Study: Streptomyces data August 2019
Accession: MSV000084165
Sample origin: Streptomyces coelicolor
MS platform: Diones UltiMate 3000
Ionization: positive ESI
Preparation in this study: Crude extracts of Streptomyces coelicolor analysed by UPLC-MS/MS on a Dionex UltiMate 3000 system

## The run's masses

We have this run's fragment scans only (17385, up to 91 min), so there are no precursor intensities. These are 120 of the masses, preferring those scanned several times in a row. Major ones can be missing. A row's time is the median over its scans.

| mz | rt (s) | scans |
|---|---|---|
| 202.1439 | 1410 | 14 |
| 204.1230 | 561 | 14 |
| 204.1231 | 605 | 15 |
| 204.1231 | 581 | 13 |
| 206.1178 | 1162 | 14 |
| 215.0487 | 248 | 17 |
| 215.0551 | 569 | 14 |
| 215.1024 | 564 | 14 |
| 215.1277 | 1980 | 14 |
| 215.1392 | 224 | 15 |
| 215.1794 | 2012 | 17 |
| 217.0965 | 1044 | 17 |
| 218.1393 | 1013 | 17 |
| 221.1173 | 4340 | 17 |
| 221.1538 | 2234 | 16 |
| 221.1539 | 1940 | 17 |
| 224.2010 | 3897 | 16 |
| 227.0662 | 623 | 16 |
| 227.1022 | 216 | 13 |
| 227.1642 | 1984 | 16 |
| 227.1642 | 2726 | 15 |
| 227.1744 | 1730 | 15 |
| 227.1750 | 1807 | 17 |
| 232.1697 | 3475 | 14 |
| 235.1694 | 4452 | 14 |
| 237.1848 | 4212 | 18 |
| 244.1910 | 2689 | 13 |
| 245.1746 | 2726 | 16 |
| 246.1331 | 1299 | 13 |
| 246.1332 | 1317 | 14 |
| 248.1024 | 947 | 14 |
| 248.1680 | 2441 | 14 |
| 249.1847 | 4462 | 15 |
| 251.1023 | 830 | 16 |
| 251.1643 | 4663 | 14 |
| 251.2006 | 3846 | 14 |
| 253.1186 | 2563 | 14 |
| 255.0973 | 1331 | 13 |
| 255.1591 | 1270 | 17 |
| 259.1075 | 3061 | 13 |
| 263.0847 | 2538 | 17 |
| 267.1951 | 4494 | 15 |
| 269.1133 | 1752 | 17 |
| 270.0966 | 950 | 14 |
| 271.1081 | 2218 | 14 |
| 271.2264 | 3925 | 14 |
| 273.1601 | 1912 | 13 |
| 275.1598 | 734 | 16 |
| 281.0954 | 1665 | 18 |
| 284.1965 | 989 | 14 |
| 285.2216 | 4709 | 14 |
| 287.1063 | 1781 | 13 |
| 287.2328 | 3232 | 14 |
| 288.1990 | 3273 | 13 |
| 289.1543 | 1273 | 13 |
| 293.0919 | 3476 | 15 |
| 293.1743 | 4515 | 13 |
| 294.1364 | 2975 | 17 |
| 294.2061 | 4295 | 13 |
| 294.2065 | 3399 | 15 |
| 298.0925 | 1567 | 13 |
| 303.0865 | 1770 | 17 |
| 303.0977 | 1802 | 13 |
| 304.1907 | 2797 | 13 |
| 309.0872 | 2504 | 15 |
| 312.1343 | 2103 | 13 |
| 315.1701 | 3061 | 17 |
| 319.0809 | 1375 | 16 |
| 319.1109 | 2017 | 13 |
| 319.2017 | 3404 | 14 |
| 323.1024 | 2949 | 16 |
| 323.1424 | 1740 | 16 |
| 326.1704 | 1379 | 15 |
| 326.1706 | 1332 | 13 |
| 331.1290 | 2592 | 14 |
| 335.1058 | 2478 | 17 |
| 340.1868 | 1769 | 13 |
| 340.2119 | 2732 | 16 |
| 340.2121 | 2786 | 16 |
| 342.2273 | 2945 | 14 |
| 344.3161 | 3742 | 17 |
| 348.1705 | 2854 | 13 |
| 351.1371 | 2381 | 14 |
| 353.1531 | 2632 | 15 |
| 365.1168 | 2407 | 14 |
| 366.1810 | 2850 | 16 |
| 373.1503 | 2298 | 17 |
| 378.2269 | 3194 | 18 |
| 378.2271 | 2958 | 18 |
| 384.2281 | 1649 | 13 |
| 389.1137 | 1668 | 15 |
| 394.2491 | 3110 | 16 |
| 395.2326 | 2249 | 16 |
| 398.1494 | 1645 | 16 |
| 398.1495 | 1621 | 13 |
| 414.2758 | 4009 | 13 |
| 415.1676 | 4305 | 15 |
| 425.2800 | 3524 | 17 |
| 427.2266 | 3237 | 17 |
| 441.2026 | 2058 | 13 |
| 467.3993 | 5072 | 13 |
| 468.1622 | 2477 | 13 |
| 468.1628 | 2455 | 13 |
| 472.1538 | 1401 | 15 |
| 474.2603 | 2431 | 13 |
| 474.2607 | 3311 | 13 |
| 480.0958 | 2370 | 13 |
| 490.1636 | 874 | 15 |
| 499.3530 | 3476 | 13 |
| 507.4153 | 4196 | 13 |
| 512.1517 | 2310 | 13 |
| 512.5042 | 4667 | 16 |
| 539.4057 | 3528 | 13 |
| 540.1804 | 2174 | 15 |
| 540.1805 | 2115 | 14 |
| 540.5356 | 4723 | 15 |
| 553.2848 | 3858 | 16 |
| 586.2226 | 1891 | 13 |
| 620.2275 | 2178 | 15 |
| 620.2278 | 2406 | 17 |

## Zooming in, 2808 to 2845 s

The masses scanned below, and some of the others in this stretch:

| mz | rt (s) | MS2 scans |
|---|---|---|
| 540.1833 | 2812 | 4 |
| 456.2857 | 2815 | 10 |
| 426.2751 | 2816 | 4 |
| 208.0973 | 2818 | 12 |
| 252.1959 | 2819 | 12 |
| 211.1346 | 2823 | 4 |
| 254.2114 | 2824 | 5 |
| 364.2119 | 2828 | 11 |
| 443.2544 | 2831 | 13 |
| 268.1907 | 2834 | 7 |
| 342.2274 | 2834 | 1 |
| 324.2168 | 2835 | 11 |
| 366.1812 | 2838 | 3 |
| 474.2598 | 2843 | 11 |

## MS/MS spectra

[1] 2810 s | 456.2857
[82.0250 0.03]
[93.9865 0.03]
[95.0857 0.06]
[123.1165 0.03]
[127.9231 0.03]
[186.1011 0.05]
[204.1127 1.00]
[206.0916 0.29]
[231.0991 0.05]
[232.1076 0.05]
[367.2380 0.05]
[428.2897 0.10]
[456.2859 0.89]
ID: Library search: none. Tentative formulas, best first: C26H38N3O4+ 0.18. Neutral losses: CO to 428.2897. Fragments with one fitting formula: 95.0857 C7H11+.

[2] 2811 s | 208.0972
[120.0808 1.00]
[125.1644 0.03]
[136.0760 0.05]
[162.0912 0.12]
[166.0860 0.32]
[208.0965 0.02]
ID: [M+H]+ of C11H13NO3; best candidate, uncertain: N-acetylphenylalanine, CC(=O)NC(Cc1ccccc1)C(=O)O. Estimated probability 0.61. Likely class: Carboxylic acids and derivatives.
Structure candidates for C11H13NO3 [M+H]+, most likely first: N-acetylphenylalanine, CC(=O)NC(Cc1ccccc1)C(=O)O (61%); other (39%)
Peaks: m/z 208.0965 precursor; m/z 166.0860 C9H12NO2+ (C2H2O lost); m/z 162.0912 C10H12NO+ (CH2O2 lost); m/z 136.0760 C8H10NO+ (C3H4O2 lost); m/z 120.0808 C8H10N+ (C3H4O3 lost)

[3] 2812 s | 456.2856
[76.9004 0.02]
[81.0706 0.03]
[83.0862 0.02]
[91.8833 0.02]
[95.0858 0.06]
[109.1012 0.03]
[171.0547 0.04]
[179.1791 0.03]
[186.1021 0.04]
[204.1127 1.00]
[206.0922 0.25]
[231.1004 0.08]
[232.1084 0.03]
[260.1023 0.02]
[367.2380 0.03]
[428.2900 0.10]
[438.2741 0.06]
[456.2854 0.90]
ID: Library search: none. Tentative formulas, best first: C26H38N3O4+ 0.51. The first would be C26H37N3O4 as [M+H]+. Under C26H38N3O4+: assigned ions: 438.2741 C26H36N3O3+, 428.2900 C25H38N3O3+, 231.1004 C14H15O3+, 206.0922 C10H12N3O2+, 204.1127 C11H14N3O+, 171.0547 C10H7N2O+, 95.0858 C7H11+. Neutral losses: CO to 428.2900.

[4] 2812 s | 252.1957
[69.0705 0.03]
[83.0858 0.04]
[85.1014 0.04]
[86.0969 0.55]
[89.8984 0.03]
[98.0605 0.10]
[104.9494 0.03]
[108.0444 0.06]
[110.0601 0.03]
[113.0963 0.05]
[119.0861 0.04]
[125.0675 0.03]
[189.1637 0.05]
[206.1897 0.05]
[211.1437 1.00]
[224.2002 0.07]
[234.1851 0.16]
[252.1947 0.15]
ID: Best ion formula, uncertain: C15H26NO2+. Much of the strong signal is not assigned to this ion.

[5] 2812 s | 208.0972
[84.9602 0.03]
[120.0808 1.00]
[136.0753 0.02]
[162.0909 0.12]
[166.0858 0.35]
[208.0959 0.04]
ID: [M+H]+ of C11H13NO3; best candidate, uncertain: N-acetylphenylalanine, CC(=O)NC(Cc1ccccc1)C(=O)O. Estimated probability 0.61. Likely class: Carboxylic acids and derivatives.
Structure candidates for C11H13NO3 [M+H]+, most likely first: N-acetylphenylalanine, CC(=O)NC(Cc1ccccc1)C(=O)O (61%); other (39%)
Peaks: m/z 208.0959 precursor; m/z 166.0858 C9H12NO2+ (C2H2O lost); m/z 162.0909 C10H12NO+ (CH2O2 lost); m/z 120.0808 C8H10N+ (C3H4O3 lost)

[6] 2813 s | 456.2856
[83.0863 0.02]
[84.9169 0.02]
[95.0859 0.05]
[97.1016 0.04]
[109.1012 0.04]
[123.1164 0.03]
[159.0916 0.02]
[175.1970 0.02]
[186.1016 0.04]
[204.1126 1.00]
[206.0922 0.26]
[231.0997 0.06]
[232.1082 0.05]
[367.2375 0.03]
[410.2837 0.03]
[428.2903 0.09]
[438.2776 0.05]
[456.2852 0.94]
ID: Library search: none. Tentative formulas, best first: C26H38N3O4+ 0.78. The first would be C26H37N3O4 as [M+H]+. Under C26H38N3O4+: assigned ions: 438.2776 C26H36N3O3+, 428.2903 C25H38N3O3+, 232.1082 C12H14N3O2+, 206.0922 C10H12N3O2+, 204.1126 C11H14N3O+, 186.1016 C11H12N3+, 109.1012 C8H13+, 95.0859 C7H11+.

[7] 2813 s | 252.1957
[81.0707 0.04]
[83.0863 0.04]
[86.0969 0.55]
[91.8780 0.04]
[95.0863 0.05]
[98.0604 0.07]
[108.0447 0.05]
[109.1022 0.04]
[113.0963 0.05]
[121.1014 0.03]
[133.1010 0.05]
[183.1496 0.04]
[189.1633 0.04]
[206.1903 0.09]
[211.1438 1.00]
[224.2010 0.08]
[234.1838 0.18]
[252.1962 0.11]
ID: Composition C15H26NO2+; not identified further. Much of the strong signal is not assigned to this ion.

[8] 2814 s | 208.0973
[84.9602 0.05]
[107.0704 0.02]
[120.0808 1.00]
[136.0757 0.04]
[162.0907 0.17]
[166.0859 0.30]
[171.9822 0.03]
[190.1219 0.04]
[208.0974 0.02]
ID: [M+H]+ of C11H13NO3; best candidate, uncertain: N-acetylphenylalanine, CC(=O)NC(Cc1ccccc1)C(=O)O. Estimated probability 0.61. Likely class: Carboxylic acids and derivatives.
Structure candidates for C11H13NO3 [M+H]+, most likely first: N-acetylphenylalanine, CC(=O)NC(Cc1ccccc1)C(=O)O (61%); other (39%)
Peaks: m/z 208.0974 precursor; m/z 166.0859 C9H12NO2+ (C2H2O lost); m/z 162.0907 C10H12NO+ (CH2O2 lost); m/z 120.0808 C8H10N+ (C3H4O3 lost)

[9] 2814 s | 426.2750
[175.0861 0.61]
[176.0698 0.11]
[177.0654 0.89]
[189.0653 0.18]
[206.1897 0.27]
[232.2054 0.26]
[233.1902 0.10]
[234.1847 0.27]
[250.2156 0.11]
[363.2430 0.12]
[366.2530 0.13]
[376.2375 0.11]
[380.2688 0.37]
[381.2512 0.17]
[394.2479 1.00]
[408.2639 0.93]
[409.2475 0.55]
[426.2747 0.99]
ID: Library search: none. Tentative formulas, best first: C25H36N3O3+ 0.85; C23H37N3NaO3+ 0.12. The first would be C25H35N3O3 as [M+H]+. Under C25H36N3O3+: fragment formulas: 409.2475 C25H33N2O3+, 408.2639 C25H34N3O2+, 394.2479 C24H32N3O2+, 381.2512 C24H33N2O2+, 380.2688 C24H34N3O+, 376.2375 C24H30N3O+, 366.2530 C23H32N3O+, 363.2430 C24H31N2O+, 250.2156 C16H28NO+, 234.1847 C15H24NO+, 233.1902 C16H25O+, 232.2054 C16H26N+, 206.1897 C14H24N+, 189.0653 C10H9N2O2+, 177.0654 C9H9N2O2+, 176.0698 C10H10NO2+, 175.0861 C10H11N2O+. Neutral losses: NH3 to 409.2475, H2O to 408.2639, CH4O to 394.2479, CH2O2 to 380.2688.

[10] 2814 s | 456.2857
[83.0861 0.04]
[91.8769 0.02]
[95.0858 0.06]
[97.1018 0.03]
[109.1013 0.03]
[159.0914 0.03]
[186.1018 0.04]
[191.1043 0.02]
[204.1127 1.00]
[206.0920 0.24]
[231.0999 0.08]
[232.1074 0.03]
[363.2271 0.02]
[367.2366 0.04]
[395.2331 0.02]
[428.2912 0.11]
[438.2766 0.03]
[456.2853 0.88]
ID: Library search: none. Tentative formulas, best first: C26H38N3O4+ 0.69. The first would be C26H37N3O4 as [M+H]+. Under C26H38N3O4+: assigned ions: 428.2912 C25H38N3O3+, 367.2366 C23H31N2O2+, 206.0920 C10H12N3O2+, 204.1127 C11H14N3O+, 186.1018 C11H12N3+, 95.0858 C7H11+. Neutral losses: CO to 428.2912.

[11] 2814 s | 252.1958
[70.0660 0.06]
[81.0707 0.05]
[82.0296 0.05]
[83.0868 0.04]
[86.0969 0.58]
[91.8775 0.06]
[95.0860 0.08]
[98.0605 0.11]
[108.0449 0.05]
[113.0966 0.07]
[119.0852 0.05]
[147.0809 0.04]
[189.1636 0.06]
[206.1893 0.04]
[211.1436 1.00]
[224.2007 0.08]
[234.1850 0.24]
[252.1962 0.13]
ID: Composition C15H26NO2+; not identified further.

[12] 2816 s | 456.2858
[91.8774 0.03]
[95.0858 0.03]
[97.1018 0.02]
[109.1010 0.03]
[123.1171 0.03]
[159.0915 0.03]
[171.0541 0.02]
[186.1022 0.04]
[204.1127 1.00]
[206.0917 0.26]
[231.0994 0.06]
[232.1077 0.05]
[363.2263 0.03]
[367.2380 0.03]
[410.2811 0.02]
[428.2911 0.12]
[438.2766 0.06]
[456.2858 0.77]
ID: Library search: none. Tentative formulas, best first: C26H38N3O4+ 0.74. The first would be C26H37N3O4 as [M+H]+. Under C26H38N3O4+: assigned product ions: 438.2766 C26H36N3O3+, 428.2911 C25H38N3O3+, 232.1077 C12H14N3O2+, 206.0917 C10H12N3O2+, 204.1127 C11H14N3O+, 186.1022 C11H12N3+. Neutral losses: CO to 428.2911.

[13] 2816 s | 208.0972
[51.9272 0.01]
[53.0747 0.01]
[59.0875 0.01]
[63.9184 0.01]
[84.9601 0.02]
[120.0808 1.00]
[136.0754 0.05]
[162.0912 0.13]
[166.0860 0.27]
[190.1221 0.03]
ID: [M+H]+ of C11H13NO3; best candidate, uncertain: N-acetylphenylalanine, CC(=O)NC(Cc1ccccc1)C(=O)O. Estimated probability 0.61. Likely class: Carboxylic acids and derivatives.
Structure candidates for C11H13NO3 [M+H]+, most likely first: N-acetylphenylalanine, CC(=O)NC(Cc1ccccc1)C(=O)O (61%); other (39%)
Peaks: m/z 166.0860 C9H12NO2+ (C2H2O lost); m/z 162.0912 C10H12NO+ (CH2O2 lost); m/z 136.0754 C8H10NO+ (C3H4O2 lost); m/z 120.0808 C8H10N+ (C3H4O3 lost)

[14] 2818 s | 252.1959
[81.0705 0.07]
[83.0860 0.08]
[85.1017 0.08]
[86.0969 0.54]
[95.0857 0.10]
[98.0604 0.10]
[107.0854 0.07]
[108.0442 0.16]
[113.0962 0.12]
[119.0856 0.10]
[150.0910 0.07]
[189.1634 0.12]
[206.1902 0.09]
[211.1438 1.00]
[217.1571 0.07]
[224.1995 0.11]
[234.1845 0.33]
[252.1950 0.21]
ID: Composition C15H26NO2+; not identified further. Estimated probability 0.99.
Peaks: m/z 252.1950 precursor; m/z 234.1845 C15H24NO+ (H2O lost); m/z 224.1995 C14H26NO+ (CO lost); m/z 217.1571 C15H21O+ (H2O + NH3 lost); m/z 206.1902 C14H24N+ (CH2O2 lost); m/z 189.1634 C14H21+ (CH5NO2 lost); m/z 150.0910 C9H12NO+; m/z 119.0856 C9H11+; m/z 113.0962 C7H13O+; m/z 108.0442 C6H6NO+; m/z 107.0854 C8H11+; m/z 98.0604 C5H8NO+; m/z 95.0857 C7H11+; m/z 86.0969 C5H12N+; m/z 85.1017 C6H13+; m/z 83.0860 C6H11+; m/z 81.0705 C6H9+

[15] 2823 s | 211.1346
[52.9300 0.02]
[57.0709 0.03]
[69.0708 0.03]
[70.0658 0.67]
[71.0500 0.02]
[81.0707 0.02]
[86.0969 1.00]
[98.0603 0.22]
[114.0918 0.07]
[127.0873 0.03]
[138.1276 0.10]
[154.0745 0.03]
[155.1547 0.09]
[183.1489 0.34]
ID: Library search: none. No formula scored well.

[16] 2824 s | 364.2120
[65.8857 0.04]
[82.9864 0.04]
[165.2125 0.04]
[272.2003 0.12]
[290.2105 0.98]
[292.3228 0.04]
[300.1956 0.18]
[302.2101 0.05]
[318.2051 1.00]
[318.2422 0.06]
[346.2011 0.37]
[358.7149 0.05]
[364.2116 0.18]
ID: Likely formula C20H29NO5 ([M+H]+, ion C20H30NO5+). Estimated probability 0.89.
Structure candidates for C20H29NO5 [M+H]+, most likely first: CCCCCCCCCCCC1=C(O)C(=O)C2=C(NC(C(=O)O)C2)C1=O (in silico) (16%); other (84%)
Peaks: m/z 364.2116 precursor; m/z 346.2011 C20H28NO4+ (H2O lost); m/z 318.2051 C19H28NO3+ (CH2O2 lost); m/z 302.2101 C19H28NO2+ (CH2O3 lost); m/z 300.1956 C19H26NO2+ (CH2O2 + H2O lost); m/z 290.2105 C18H28NO2+ (C2H2O3 lost); m/z 272.2003 C18H26NO+ (C2H4O4 lost)

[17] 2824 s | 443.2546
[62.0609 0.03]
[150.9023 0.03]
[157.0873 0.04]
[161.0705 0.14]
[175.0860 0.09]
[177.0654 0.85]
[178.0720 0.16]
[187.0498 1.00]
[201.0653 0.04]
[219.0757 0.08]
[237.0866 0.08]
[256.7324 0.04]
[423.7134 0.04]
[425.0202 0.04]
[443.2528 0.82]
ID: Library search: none. Tentative formulas, best first: C25H35N2O5+ 0.28.

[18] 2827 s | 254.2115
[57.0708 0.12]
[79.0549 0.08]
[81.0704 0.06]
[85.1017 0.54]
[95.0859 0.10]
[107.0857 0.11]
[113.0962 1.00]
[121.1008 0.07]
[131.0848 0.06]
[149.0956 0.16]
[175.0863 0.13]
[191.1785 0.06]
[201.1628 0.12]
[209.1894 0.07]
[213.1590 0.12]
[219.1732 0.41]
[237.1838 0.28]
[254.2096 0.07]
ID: Composition C15H28NO2+; not identified further. Estimated probability 0.99.
Peaks: m/z 254.2096 precursor; m/z 237.1838 C15H25O2+ (NH3 lost); m/z 219.1732 C15H23O+ (H2O + NH3 lost); m/z 209.1894 C14H25O+ (CH3NO lost); m/z 201.1628 C15H21+ (2 H2O + NH3 lost); m/z 191.1785 C14H23+ (CH5NO2 lost); m/z 131.0848 C10H11+; m/z 121.1008 C9H13+; m/z 113.0962 C7H13O+; m/z 107.0857 C8H11+; m/z 95.0859 C7H11+; m/z 85.1017 C6H13+; m/z 81.0704 C6H9+; m/z 79.0549 C6H7+; m/z 57.0708 C4H9+

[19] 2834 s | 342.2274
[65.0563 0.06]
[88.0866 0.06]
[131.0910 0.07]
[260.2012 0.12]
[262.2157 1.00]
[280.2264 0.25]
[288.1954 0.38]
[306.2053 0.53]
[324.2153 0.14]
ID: Likely formula C18H31NO5 ([M+H]+, ion C18H32NO5+). Estimated probability 0.91.
Peaks: m/z 324.2153 C18H30NO4+ (H2O lost); m/z 306.2053 C18H28NO3+ (2 H2O lost); m/z 288.1954 C18H26NO2+ (3 H2O lost); m/z 280.2264 C17H30NO2+ (CH2O3 lost); m/z 262.2157 C17H28NO+ (CH4O4 lost); m/z 260.2012 C17H26NO+

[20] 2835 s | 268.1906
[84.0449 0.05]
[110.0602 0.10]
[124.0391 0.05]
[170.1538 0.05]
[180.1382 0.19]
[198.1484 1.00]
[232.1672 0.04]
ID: Likely formula C15H25NO3 ([M+H]+, ion C15H26NO3+). Estimated probability 0.93.
Peaks: m/z 232.1672 C15H22NO+ (2 H2O lost); m/z 198.1484 C11H20NO2+ (C4H6O lost); m/z 180.1382 C11H18NO+ (C4H8O2 lost); m/z 170.1538 C10H20NO+ (C5H6O2 lost); m/z 124.0391 C6H6NO2+; m/z 110.0602 C6H8NO+; m/z 84.0449 C4H6NO+

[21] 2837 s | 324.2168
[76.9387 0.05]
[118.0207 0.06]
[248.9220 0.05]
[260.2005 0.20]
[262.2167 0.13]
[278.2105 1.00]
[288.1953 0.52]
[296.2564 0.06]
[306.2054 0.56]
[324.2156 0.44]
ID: Appears at about the same time as scan 19, and the two masses fit one molecule, C18H31NO5, as [M+H]+ there and [M+H-H2O]+ here. So this ion is probably C18H30NO4+.
Peaks: m/z 324.2156 precursor; m/z 306.2054 C18H28NO3+ (H2O lost); m/z 288.1953 C18H26NO2+ (2 H2O lost); m/z 278.2105 C17H28NO2+ (CH2O2 lost); m/z 262.2167 C17H28NO+ (CH2O3 lost); m/z 260.2005 C17H26NO+ (CH2O2 + H2O lost)

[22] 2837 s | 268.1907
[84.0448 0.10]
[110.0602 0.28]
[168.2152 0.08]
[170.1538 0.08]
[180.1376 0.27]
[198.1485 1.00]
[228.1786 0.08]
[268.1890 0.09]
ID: Likely formula C15H25NO3 ([M+H]+, ion C15H26NO3+). Estimated probability 0.93.
Peaks: m/z 268.1890 precursor; m/z 198.1485 C11H20NO2+ (C4H6O lost); m/z 180.1376 C11H18NO+ (C4H8O2 lost); m/z 170.1538 C10H20NO+ (C5H6O2 lost); m/z 110.0602 C6H8NO+; m/z 84.0448 C4H6NO+

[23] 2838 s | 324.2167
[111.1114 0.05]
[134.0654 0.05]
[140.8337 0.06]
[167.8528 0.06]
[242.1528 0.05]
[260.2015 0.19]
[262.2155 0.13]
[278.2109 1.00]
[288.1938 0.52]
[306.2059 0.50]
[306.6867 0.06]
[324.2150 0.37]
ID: Elutes with scan 19, and the two masses fit one molecule, C18H31NO5, as [M+H]+ there and [M+H-H2O]+ here. That would make the ion C18H30NO4+.
Peaks: m/z 324.2150 precursor; m/z 306.2059 C18H28NO3+ (H2O lost); m/z 288.1938 C18H26NO2+ (2 H2O lost); m/z 278.2109 C17H28NO2+ (CH2O2 lost); m/z 262.2155 C17H28NO+ (CH2O3 lost); m/z 260.2015 C17H26NO+ (CH2O2 + H2O lost); m/z 242.1528 C16H20NO+

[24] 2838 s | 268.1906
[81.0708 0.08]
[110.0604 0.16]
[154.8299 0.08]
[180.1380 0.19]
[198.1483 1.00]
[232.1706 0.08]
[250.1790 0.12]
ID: Likely formula C15H25NO3 ([M+H]+, ion C15H26NO3+). Estimated probability 0.94.
Peaks: m/z 250.1790 C15H24NO2+ (H2O lost); m/z 232.1706 C15H22NO+ (2 H2O lost); m/z 198.1483 C11H20NO2+ (C4H6O lost); m/z 180.1380 C11H18NO+ (C4H8O2 lost); m/z 110.0604 C6H8NO+; m/z 81.0708 C6H9+

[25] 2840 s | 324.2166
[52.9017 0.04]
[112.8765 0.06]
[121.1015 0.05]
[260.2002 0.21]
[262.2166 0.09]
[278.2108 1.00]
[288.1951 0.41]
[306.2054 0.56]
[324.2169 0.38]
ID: Elutes with scan 19, and together they fit one molecule, C18H31NO5, as [M+H]+ there and [M+H-H2O]+ here. That would make the ion C18H30NO4+.
Peaks: m/z 324.2169 precursor; m/z 306.2054 C18H28NO3+ (H2O lost); m/z 288.1951 C18H26NO2+ (2 H2O lost); m/z 278.2108 C17H28NO2+ (CH2O2 lost); m/z 262.2166 C17H28NO+ (CH2O3 lost); m/z 260.2002 C17H26NO+ (CH2O2 + H2O lost); m/z 121.1015 C9H13+

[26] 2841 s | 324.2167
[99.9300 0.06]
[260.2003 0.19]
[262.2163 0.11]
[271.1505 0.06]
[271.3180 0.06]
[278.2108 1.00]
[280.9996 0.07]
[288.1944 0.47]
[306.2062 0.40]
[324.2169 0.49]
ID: Comes out with scan 19, and together they fit one molecule, C18H31NO5, as [M+H]+ there and [M+H-H2O]+ here. So this ion is probably C18H30NO4+.
Peaks: m/z 324.2169 precursor; m/z 306.2062 C18H28NO3+ (H2O lost); m/z 288.1944 C18H26NO2+ (2 H2O lost); m/z 278.2108 C17H28NO2+ (CH2O2 lost); m/z 262.2163 C17H28NO+ (CH2O3 lost); m/z 260.2003 C17H26NO+ (CH2O2 + H2O lost)

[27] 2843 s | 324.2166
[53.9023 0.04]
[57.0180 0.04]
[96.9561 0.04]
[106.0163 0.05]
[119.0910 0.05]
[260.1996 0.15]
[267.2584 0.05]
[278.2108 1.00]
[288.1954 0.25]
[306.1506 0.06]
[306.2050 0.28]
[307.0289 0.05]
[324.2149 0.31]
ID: Appears at about the same time as scan 19, and the two masses fit one molecule, C18H31NO5, as [M+H]+ there and [M+H-H2O]+ here. So this ion is probably C18H30NO4+.
Peaks: m/z 324.2149 precursor; m/z 306.2050 C18H28NO3+ (H2O lost); m/z 288.1954 C18H26NO2+ (2 H2O lost); m/z 278.2108 C17H28NO2+ (CH2O2 lost); m/z 260.1996 C17H26NO+ (CH2O2 + H2O lost)

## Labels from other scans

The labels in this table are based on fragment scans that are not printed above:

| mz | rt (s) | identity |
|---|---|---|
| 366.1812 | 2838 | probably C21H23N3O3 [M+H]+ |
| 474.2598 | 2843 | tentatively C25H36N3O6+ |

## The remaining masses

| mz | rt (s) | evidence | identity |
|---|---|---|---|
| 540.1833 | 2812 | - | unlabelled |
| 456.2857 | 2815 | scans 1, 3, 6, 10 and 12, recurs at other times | unlabelled (perhaps background, or a peak's tail) |
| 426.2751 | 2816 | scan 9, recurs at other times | unlabelled (perhaps background, or a peak's tail) |
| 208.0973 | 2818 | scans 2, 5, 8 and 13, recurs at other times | tentatively N-acetylphenylalanine, C11H13NO3 [M+H]+ (perhaps background, or a peak's tail) |
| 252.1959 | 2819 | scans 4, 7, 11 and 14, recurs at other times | tentatively C15H26NO2+ (the spectrum may be mixed) (perhaps background, or a peak's tail) |
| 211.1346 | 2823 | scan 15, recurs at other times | unlabelled (perhaps background, or a peak's tail) |
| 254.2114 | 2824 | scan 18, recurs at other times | C15H28NO2+ (perhaps background, or a peak's tail) |
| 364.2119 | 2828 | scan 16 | probably C20H29NO5 [M+H]+ |
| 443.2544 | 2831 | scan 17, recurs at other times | unlabelled (perhaps background, or a peak's tail) |
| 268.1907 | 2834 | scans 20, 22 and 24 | probably C15H25NO3 [M+H]+ |
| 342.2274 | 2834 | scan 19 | probably C18H31NO5 [M+H]+ |
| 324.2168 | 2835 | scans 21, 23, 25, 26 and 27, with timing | probably [M+H-H2O]+ of the molecule that gives 342.2274 (C18H31NO5) |

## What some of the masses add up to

- At 2834 s, 2 masses probably come from one molecule, C18H31NO5: 342.2274 [M+H]+ and 324.2168 [M+H-H2O]+.